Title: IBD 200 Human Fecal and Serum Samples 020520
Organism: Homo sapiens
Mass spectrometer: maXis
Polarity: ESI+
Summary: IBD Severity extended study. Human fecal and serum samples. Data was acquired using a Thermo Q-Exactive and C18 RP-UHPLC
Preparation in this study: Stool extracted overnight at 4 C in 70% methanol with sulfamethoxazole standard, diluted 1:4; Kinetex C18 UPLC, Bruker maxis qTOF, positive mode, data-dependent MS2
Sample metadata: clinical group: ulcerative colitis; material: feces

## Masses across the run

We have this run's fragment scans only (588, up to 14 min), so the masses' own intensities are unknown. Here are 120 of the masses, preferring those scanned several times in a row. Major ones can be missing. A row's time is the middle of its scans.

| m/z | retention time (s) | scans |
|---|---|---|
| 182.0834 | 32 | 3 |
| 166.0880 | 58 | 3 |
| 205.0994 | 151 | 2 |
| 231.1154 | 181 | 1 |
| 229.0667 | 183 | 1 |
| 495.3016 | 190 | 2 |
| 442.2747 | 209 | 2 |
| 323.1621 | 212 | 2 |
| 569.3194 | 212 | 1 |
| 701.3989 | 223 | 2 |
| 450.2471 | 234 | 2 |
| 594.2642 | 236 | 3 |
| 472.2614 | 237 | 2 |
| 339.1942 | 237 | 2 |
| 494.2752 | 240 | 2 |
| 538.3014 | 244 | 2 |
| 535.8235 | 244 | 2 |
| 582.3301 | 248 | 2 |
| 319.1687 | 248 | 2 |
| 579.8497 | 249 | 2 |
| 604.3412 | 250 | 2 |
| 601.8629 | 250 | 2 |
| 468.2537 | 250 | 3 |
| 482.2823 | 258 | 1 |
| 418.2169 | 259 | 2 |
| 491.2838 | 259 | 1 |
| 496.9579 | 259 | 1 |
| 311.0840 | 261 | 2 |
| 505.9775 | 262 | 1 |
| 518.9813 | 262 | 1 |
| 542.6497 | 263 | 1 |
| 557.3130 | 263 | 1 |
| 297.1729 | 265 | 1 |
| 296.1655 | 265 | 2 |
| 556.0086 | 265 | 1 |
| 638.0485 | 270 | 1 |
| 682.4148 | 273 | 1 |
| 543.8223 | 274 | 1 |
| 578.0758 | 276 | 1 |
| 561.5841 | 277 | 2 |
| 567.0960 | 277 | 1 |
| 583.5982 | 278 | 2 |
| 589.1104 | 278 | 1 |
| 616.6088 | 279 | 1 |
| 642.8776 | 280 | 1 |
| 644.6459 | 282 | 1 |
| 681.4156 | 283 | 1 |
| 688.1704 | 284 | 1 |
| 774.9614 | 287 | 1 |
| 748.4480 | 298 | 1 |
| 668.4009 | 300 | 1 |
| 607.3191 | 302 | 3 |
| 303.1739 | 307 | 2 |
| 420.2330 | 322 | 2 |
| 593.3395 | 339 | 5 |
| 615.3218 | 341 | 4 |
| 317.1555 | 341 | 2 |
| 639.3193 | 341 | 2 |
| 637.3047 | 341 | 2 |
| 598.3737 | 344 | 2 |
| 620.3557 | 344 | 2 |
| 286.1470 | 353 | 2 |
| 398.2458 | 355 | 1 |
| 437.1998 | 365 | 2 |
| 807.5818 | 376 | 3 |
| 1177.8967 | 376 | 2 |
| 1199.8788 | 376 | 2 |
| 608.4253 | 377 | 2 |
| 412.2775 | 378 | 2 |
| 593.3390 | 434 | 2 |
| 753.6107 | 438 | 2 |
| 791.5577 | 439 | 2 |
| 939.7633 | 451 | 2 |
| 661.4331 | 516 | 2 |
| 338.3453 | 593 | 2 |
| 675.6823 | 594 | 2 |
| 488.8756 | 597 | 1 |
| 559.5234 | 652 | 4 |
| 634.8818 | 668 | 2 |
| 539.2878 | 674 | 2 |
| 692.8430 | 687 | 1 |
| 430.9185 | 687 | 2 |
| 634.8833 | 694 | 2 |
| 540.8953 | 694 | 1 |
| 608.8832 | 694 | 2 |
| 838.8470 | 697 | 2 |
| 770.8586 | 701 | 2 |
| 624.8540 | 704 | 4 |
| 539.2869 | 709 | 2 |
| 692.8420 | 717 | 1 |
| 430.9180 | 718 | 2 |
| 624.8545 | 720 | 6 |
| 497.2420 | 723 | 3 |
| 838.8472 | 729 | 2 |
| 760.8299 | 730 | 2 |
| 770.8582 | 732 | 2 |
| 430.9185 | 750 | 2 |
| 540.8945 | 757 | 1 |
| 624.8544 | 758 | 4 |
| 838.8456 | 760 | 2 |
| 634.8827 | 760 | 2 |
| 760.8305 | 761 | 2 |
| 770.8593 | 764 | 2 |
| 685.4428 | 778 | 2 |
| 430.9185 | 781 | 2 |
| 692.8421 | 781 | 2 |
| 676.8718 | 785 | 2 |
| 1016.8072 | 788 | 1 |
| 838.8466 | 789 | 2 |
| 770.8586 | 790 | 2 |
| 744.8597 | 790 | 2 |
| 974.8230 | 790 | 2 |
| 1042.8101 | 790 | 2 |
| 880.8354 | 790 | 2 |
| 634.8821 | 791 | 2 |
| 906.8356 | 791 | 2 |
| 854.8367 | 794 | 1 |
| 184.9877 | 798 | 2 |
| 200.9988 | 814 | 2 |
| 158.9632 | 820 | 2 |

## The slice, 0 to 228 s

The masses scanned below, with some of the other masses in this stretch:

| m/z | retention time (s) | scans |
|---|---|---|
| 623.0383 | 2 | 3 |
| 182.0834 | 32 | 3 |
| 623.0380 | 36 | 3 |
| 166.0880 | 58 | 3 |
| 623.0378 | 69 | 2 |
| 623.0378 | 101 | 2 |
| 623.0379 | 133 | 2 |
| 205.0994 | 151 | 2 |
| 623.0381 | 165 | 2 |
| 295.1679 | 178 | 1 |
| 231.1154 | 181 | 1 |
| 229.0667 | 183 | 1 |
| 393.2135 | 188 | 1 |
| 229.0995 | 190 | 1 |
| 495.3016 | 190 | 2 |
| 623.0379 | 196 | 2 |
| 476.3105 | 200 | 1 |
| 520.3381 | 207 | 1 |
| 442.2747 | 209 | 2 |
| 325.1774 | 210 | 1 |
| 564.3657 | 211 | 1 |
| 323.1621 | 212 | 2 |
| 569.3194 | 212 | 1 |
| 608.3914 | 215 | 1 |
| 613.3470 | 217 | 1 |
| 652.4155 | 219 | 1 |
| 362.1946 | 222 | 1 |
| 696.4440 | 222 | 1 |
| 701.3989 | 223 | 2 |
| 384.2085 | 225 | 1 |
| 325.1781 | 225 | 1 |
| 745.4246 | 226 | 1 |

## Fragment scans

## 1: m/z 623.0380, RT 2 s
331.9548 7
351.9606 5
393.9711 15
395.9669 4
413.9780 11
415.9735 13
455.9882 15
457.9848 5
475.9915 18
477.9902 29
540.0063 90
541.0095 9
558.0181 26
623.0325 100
Reads as inorganic or metal-containing ion. This scan alone may not settle the call.

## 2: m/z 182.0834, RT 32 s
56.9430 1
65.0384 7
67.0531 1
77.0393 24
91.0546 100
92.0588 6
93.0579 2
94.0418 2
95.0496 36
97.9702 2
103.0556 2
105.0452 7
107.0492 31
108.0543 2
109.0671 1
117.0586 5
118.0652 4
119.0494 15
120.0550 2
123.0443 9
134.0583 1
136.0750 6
Ion formula C9H12NO3+; adduct and structure open. Class: Carboxylic acids and derivatives. This scan alone may not settle the call.
Annotated peaks:
m/z 65.0384 C5H5+
m/z 77.0393 C6H5+
m/z 91.0546 C7H7+ (C2H5NO3 lost)
m/z 95.0496 C6H7O+ (C3H5NO2 lost)
m/z 107.0492 C7H7O+ (C2H5NO2 lost)
m/z 118.0652 C8H8N+ (CH2O2 + H2O lost)
m/z 119.0494 C8H7O+ (CH5NO2 lost)
m/z 123.0443 C7H7O2+ (C2H5NO lost)
m/z 136.0750 C8H10NO+ (CH2O2 lost)

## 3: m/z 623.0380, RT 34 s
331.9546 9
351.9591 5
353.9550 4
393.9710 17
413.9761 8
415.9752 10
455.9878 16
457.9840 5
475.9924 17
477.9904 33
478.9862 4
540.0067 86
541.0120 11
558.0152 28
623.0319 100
Reads as inorganic or metal-containing ion. This scan alone may not settle the call.

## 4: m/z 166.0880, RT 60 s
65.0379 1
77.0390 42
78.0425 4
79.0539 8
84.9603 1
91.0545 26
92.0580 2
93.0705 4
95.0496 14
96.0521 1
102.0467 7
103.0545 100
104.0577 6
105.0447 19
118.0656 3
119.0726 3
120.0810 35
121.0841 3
[M+H]+ of C9H11NO2; best candidate, uncertain: Phenylalanine, NC(Cc1ccccc1)C(=O)O.
Annotated peaks:
m/z 77.0390 C6H5+ (C3H7NO2 lost)
m/z 79.0539 C6H7+ (C3H5NO2 lost)
m/z 91.0545 C7H7+ (C2H5NO2 lost)
m/z 95.0496 C6H7O+ (C3H5NO lost)
m/z 103.0545 C8H7+ (CH5NO2 lost)
m/z 120.0810 C8H10N+ (CH2O2 lost)
Candidates for C9H11NO2 [M+H]+, with the chance of each:
Phenylalanine, NC(Cc1ccccc1)C(=O)O (0.67)
not listed (0.33)

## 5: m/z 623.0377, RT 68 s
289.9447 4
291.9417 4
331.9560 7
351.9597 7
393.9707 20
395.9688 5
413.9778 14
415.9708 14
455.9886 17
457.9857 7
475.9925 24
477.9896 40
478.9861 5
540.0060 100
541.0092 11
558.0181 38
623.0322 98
Reads as inorganic or metal-containing ion. This scan alone may not settle the call.

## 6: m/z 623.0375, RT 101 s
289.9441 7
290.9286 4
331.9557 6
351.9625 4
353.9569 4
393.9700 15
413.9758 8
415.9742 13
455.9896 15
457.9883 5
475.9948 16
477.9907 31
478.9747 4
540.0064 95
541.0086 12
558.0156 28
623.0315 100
Reads as inorganic or metal-containing ion. This scan alone may not settle the call.

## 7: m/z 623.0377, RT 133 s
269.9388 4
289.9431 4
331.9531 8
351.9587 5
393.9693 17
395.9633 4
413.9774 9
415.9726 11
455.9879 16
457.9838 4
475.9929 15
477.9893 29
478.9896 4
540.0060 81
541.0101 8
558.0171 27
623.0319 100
Reads as inorganic or metal-containing ion. This scan alone may not settle the call.

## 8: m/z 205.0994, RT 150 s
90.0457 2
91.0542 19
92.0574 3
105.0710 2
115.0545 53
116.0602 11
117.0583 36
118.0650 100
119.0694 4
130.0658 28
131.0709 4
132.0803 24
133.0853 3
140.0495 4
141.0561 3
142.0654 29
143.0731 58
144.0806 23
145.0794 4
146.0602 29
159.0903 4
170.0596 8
[M+H]+ of C11H12N2O2; best candidate, uncertain: Tryptophan, NC(Cc1c[nH]c2ccccc12)C(=O)O.
Annotated peaks:
m/z 91.0542 C7H7+
m/z 115.0545 C9H7+ (C2H6N2O2 lost)
m/z 118.0650 C8H8N+ (C3H5NO2 lost)
m/z 130.0658 C9H8N+ (C2H5NO2 lost)
m/z 132.0803 C9H10N+ (C2H3NO2 lost)
m/z 142.0654 C10H8N+ (CH5NO2 lost)
m/z 144.0806 C10H10N+ (CH3NO2 lost)
m/z 146.0602 C9H8NO+ (C2H5NO lost)
m/z 170.0596 C11H8NO+ (H2O + NH3 lost)
Candidates for C11H12N2O2 [M+H]+, with the chance of each:
Tryptophan, NC(Cc1c[nH]c2ccccc12)C(=O)O (0.51)
not listed (0.49)

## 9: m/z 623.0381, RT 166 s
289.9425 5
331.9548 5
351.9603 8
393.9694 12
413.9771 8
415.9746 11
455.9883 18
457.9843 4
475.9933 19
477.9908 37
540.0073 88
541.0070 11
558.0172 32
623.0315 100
Reads as inorganic or metal-containing ion. This scan alone may not settle the call.

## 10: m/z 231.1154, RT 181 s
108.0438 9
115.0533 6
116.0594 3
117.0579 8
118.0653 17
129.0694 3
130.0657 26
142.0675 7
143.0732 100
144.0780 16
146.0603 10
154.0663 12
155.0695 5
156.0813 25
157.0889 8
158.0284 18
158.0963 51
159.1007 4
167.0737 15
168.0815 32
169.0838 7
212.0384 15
[M+H]+ of C13H14N2O2; best candidate, uncertain: Tetrahydroharman-3-carboxylic acid, CC1NC(C(=O)O)Cc2c1[nH]c1ccccc21. This scan alone may not settle the call.
Annotated peaks:
m/z 108.0438 C6H6NO+
m/z 115.0533 C9H7+
m/z 118.0653 C8H8N+
m/z 130.0657 C9H8N+
m/z 146.0603 C9H8NO+ (C4H7NO lost)
m/z 154.0663 C11H8N+ (C2H7NO2 lost)
m/z 156.0813 C11H10N+ (C2H5NO2 lost)
m/z 158.0963 C11H12N+ (C2H3NO2 lost)
m/z 168.0815 C12H10N+ (CH5NO2 lost)
Candidates for C13H14N2O2 [M+H]+, with the chance of each:
Tetrahydroharman-3-carboxylic acid, CC1NC(C(=O)O)Cc2c1[nH]c1ccccc21 (0.57)
CC1c2c([nH]c3ccccc23)CNC1C(=O)O (0.03)
not listed (0.40)

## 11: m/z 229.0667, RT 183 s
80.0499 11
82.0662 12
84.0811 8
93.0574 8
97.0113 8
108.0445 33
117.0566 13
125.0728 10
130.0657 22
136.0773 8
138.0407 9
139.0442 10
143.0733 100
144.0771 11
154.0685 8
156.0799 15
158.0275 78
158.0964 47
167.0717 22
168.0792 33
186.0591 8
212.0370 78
C9H13N2O3S+; most likely C9H12N2O3S as [M+H]+. No structure assigned.
Annotated peaks:
m/z 80.0499 C5H6N+
m/z 82.0662 C5H8N+
m/z 84.0811 C5H10N+
m/z 97.0113 C5H5S+
m/z 108.0445 C6H6NO+
m/z 130.0657 C9H8N+
m/z 136.0773 C8H10NO+ (CH3NO2S lost)
m/z 154.0685 C8H12NS+ (CHNO3 lost)
m/z 158.0275 C6H8NO2S+ (C3H5NO lost)
m/z 167.0717 C9H11O3+ (H2N2S lost)
m/z 186.0591 C8H12NO2S+ (HNCO lost)
m/z 212.0370 C9H10NO3S+ (NH3 lost)

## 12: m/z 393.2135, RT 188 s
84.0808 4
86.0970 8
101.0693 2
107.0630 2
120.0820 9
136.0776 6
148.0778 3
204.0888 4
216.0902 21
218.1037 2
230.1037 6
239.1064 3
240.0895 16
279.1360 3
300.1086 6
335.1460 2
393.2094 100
Tentatively Leu-Asn-Phe, CC(C)CC(N)C(=O)NC(CC(N)=O)C(=O)NC(Cc1ccccc1)C(=O)O or a related isomer (C19H28N4O5, [M+H]+). Class: Polypeptides. This scan alone may not settle the call.
Annotated peaks:
m/z 84.0808 C5H10N+
m/z 86.0970 C5H12N+
m/z 101.0693 C4H9N2O+
m/z 120.0820 C8H10N+
m/z 218.1037 C9H16NO5+
m/z 230.1037 C10H16NO5+
m/z 239.1064 C16H15O2+
m/z 393.2094 C19H29N4O5+ (precursor)

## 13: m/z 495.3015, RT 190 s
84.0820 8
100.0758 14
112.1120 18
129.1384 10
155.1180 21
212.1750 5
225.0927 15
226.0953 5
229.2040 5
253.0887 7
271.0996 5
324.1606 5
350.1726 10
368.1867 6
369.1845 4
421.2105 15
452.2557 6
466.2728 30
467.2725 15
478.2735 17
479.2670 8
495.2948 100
C28H39N4O4+; most likely C28H38N4O4 as [M+H]+. No structure assigned. This scan alone may not settle the call.
Annotated peaks:
m/z 84.0820 C5H10N+
m/z 100.0758 C5H10NO+
m/z 112.1120 C7H14N+
m/z 129.1384 C7H17N2+
m/z 155.1180 C8H15N2O+
m/z 212.1750 C11H22N3O+
m/z 225.0927 C15H13O2+
m/z 229.2040 C11H25N4O+
m/z 271.0996 C17H11N4+
m/z 324.1606 C20H22NO3+
m/z 350.1726 C22H24NO3+
m/z 368.1867 C22H26NO4+
m/z 421.2105 C25H29N2O4+ (C3H10N2 lost)
m/z 452.2557 C26H34N3O4+ (C2H5N lost)
m/z 466.2728 C27H36N3O4+ (CH3N lost)
m/z 478.2735 C28H36N3O4+ (NH3 lost)
m/z 479.2670 C27H35N4O4+ (CH4 lost)
m/z 495.2948 C28H39N4O4+ (precursor)
Candidates for C28H38N4O4 [M+H]+, with the chance of each:
O=C1CC2NCCCNCCCCN(CCCN1)C(=O)CCc1ccc(O)c(c1)Oc1ccc2cc1 (in silico) (0.15)
not listed (0.85)

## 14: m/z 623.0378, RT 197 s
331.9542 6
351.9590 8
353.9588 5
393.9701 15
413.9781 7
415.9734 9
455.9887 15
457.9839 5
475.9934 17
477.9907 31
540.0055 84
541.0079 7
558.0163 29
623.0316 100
Reads as inorganic or metal-containing ion. This scan alone may not settle the call.

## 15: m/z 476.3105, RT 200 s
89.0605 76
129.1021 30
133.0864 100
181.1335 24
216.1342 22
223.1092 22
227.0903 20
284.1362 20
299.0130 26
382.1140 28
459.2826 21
[M+NH4]+ of C20H42O11, probably decaethylene glycol, OCCOCCOCCOCCOCCOCCOCCOCCOCCOCCO.
Annotated peaks:
m/z 89.0605 C4H9O2+
m/z 223.1092 C16H15O+
m/z 227.0903 C11H15O5+
m/z 459.2826 C20H43O11+ (NH3 lost)
Candidates for C20H42O11 [M+NH4]+, with the chance of each:
decaethylene glycol, OCCOCCOCCOCCOCCOCCOCCOCCOCCOCCO (0.79)
not listed (0.21)

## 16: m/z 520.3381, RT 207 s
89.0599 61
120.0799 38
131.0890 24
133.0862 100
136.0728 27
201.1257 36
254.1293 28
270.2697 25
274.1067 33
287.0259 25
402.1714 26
Ion formula C22H50NO12+; adduct and structure open. Class: Organooxygen compounds. This scan alone may not settle the call.
Annotated peaks:
m/z 89.0599 C4H9O2+
m/z 201.1257 C14H17O+

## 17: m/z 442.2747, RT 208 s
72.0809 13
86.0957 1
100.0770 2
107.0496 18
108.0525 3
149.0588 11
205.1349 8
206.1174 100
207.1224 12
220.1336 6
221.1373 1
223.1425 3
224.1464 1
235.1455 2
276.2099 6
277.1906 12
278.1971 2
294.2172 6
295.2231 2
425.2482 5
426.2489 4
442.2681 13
C25H36N3O4+; most likely C25H35N3O4 as [M+H]+. No structure assigned. Class: Phenols.
Annotated peaks:
m/z 72.0809 C4H10N+
m/z 107.0496 C7H7O+
m/z 149.0588 C9H9O2+
m/z 205.1349 C12H17N2O+
m/z 206.1174 C12H16NO2+
m/z 220.1336 C13H18NO2+
m/z 276.2099 C16H26N3O+
m/z 277.1906 C16H25N2O2+
m/z 294.2172 C16H28N3O2+
m/z 425.2482 C25H33N2O4+ (NH3 lost)
m/z 442.2681 C25H36N3O4+ (precursor)
Candidates for C25H35N3O4 [M+H]+, with the chance of each:
NCCCCN(CCCNC(=O)CCc1ccc(O)cc1)C(=O)CCc1ccc(O)cc1 (in silico) (0.11)
O=C(CCc1ccc(O)cc1)NCCCCNCCCNC(=O)CCc1ccc(O)cc1 (in silico) (0.05)
not listed (0.84)

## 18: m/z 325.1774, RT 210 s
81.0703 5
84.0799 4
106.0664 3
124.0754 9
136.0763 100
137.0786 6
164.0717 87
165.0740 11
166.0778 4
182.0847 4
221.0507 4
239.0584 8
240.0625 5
Best ion formula, uncertain: C16H25N2O5+. This spectrum alone may not be enough to confirm it.
Annotated peaks:
m/z 81.0703 C6H9+
m/z 136.0763 C8H10NO+
m/z 164.0717 C9H10NO2+

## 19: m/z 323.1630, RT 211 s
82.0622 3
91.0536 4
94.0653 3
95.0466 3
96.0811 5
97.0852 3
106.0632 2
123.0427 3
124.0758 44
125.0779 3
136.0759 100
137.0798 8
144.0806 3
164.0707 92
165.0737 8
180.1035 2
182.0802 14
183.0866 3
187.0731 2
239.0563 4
Ion formula C16H23N2O5+; adduct and structure open. This scan alone may not settle the call.
Annotated peaks:
m/z 96.0811 C6H10N+
m/z 136.0759 C8H10NO+
m/z 164.0707 C9H10NO2+
m/z 182.0802 C9H12NO3+

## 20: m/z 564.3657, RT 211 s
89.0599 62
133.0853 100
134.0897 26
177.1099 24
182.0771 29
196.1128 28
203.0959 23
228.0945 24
Best ion formula, uncertain: C24H54NO13+. This scan alone may not settle the call.
Annotated peaks:
m/z 89.0599 C4H9O2+
m/z 196.1128 C14H14N+

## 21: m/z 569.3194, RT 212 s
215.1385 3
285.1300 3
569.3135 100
[M+Na]+ of C24H50O13; best candidate, uncertain: dodecaethylene glycol, OCCOCCOCCOCCOCCOCCOCCOCCOCCOCCOCCOCCO. This ion alone may not settle the call.

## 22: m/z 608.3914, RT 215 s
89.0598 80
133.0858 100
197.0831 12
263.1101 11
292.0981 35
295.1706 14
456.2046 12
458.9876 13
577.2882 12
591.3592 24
[M+NH4]+ of C26H54O14, probably HO-PEG13-OH, OCCOCCOCCOCCOCCOCCOCCOCCOCCOCCOCCOCCOCCO.
Annotated peaks:
m/z 89.0598 C4H9O2+
m/z 263.1101 C11H19O7+
m/z 295.1706 C20H23O2+
m/z 591.3592 C26H55O14+ (NH3 lost)
Candidates for C26H54O14 [M+NH4]+, with the chance of each:
HO-PEG13-OH, OCCOCCOCCOCCOCCOCCOCCOCCOCCOCCOCCOCCOCCO (0.71)
not listed (0.29)

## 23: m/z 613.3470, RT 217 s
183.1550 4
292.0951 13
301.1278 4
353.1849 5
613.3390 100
Appears at about the same time as scan 22, and together they fit one molecule, C26H54O14, as [M+NH4]+ there and [M+Na]+ here. [M+Na]+ of C26H54O14; best candidate, uncertain: HO-PEG13-OH, OCCOCCOCCOCCOCCOCCOCCOCCOCCOCCOCCOCCOCCO. This ion alone may not settle the call.

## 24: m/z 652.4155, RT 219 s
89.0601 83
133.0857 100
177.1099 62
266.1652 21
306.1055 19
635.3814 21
Best ion formula, uncertain: C28H62NO15+. This scan alone may not settle the call.
Annotated peaks:
m/z 89.0601 C4H9O2+
m/z 306.1055 C8H20NO11+
m/z 635.3814 C28H59O15+ (NH3 lost)
Candidates for C28H58O15 [M+NH4]+, with the chance of each:
HO-PEG14-OH, OCCOCCOCCOCCOCCOCCOCCOCCOCCOCCOCCOCCOCCOCCO (0.39)
not listed (0.61)

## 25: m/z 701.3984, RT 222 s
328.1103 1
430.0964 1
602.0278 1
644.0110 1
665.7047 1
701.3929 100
Best ion formula, uncertain: C30H62NaO16+. This ion alone may not settle the call.

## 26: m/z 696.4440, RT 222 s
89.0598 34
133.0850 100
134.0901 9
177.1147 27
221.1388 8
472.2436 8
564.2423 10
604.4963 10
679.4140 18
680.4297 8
Best ion formula, uncertain: C30H66NO16+. Class: Organooxygen compounds. This scan alone may not settle the call.
Annotated peaks:
m/z 89.0598 C4H9O2+
m/z 221.1388 C10H21O5+
m/z 679.4140 C30H63O16+ (NH3 lost)

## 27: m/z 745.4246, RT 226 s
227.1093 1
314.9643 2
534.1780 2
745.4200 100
Ion formula C32H66NaO17+; adduct and structure open. This ion alone may not settle the call.

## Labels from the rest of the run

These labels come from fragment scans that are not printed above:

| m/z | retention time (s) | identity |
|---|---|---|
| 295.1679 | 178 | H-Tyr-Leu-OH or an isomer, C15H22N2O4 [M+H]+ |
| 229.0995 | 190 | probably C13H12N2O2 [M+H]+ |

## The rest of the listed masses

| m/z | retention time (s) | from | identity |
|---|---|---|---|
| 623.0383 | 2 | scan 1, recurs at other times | probably an inorganic or metal-containing ion (perhaps background, or a peak's tail) |
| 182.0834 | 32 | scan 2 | probably C9H12NO3+ |
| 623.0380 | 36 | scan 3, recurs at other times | probably an inorganic or metal-containing ion (perhaps background, or a peak's tail) |
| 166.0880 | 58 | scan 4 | tentatively Phenylalanine, C9H11NO2 [M+H]+ |
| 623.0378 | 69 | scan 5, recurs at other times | probably an inorganic or metal-containing ion (perhaps background, or a peak's tail) |
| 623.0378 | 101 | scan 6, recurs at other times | probably an inorganic or metal-containing ion (perhaps background, or a peak's tail) |
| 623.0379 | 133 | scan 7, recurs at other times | probably an inorganic or metal-containing ion (perhaps background, or a peak's tail) |
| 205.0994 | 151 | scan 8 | tentatively Tryptophan, C11H12N2O2 [M+H]+ |
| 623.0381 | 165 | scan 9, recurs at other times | probably an inorganic or metal-containing ion (perhaps background, or a peak's tail) |
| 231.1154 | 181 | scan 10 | tentatively Tetrahydroharman-3-carboxylic acid, C13H14N2O2 [M+H]+ |
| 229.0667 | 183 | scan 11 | probably C9H12N2O3S [M+H]+ |
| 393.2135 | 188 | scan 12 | tentatively Leu-Asn-Phe or an isomer, C19H28N4O5 [M+H]+ |
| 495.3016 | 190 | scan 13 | probably C28H38N4O4 [M+H]+ |
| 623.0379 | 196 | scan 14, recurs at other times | probably an inorganic or metal-containing ion (perhaps background, or a peak's tail) |
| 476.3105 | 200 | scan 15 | likely decaethylene glycol, C20H42O11 [M+NH4]+, usually a lab contaminant |
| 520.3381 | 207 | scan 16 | probably C22H50NO12+, in a PEG-type series, so probably a contaminant |
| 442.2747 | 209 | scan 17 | probably C25H35N3O4 [M+H]+ |
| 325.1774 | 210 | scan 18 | tentatively C16H25N2O5+ |
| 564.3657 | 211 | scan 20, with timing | probably [M+NH4]+ of the molecule that gives 569.3194 (tentatively dodecaethylene glycol), usually a lab contaminant |
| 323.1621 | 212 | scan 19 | probably C16H23N2O5+ |
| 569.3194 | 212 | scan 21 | tentatively dodecaethylene glycol, C24H50O13 [M+Na]+, usually a lab contaminant |
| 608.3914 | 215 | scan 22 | likely HO-PEG13-OH, C26H54O14 [M+NH4]+, usually a lab contaminant |
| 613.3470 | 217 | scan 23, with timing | probably [M+Na]+ of the molecule that gives 608.3914 (likely HO-PEG13-OH), usually a lab contaminant |
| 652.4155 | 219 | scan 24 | tentatively C28H62NO15+, in a PEG-type series, so probably a contaminant |
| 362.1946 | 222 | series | likely a PEG-type polymer or detergent, in a series 44.026 Da apart in neutral mass |
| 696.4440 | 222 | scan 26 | tentatively C30H66NO16+, in a PEG-type series, so probably a contaminant |
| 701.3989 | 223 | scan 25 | tentatively C30H62NaO16+ |
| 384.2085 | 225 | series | likely a PEG-type polymer or detergent, in a series 44.026 Da apart in neutral mass |
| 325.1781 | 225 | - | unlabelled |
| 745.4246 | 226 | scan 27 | probably C32H66NaO17+ |

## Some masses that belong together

- At 212 s, 2 masses probably come from one molecule, tentatively dodecaethylene glycol (C24H50O13), usually a lab contaminant: 569.3194 [M+Na]+ and 564.3657 [M+NH4]+.
- At 215 s, 2 masses probably come from one molecule, likely HO-PEG13-OH (C26H54O14), usually a lab contaminant: 608.3914 [M+NH4]+ and 613.3470 [M+Na]+.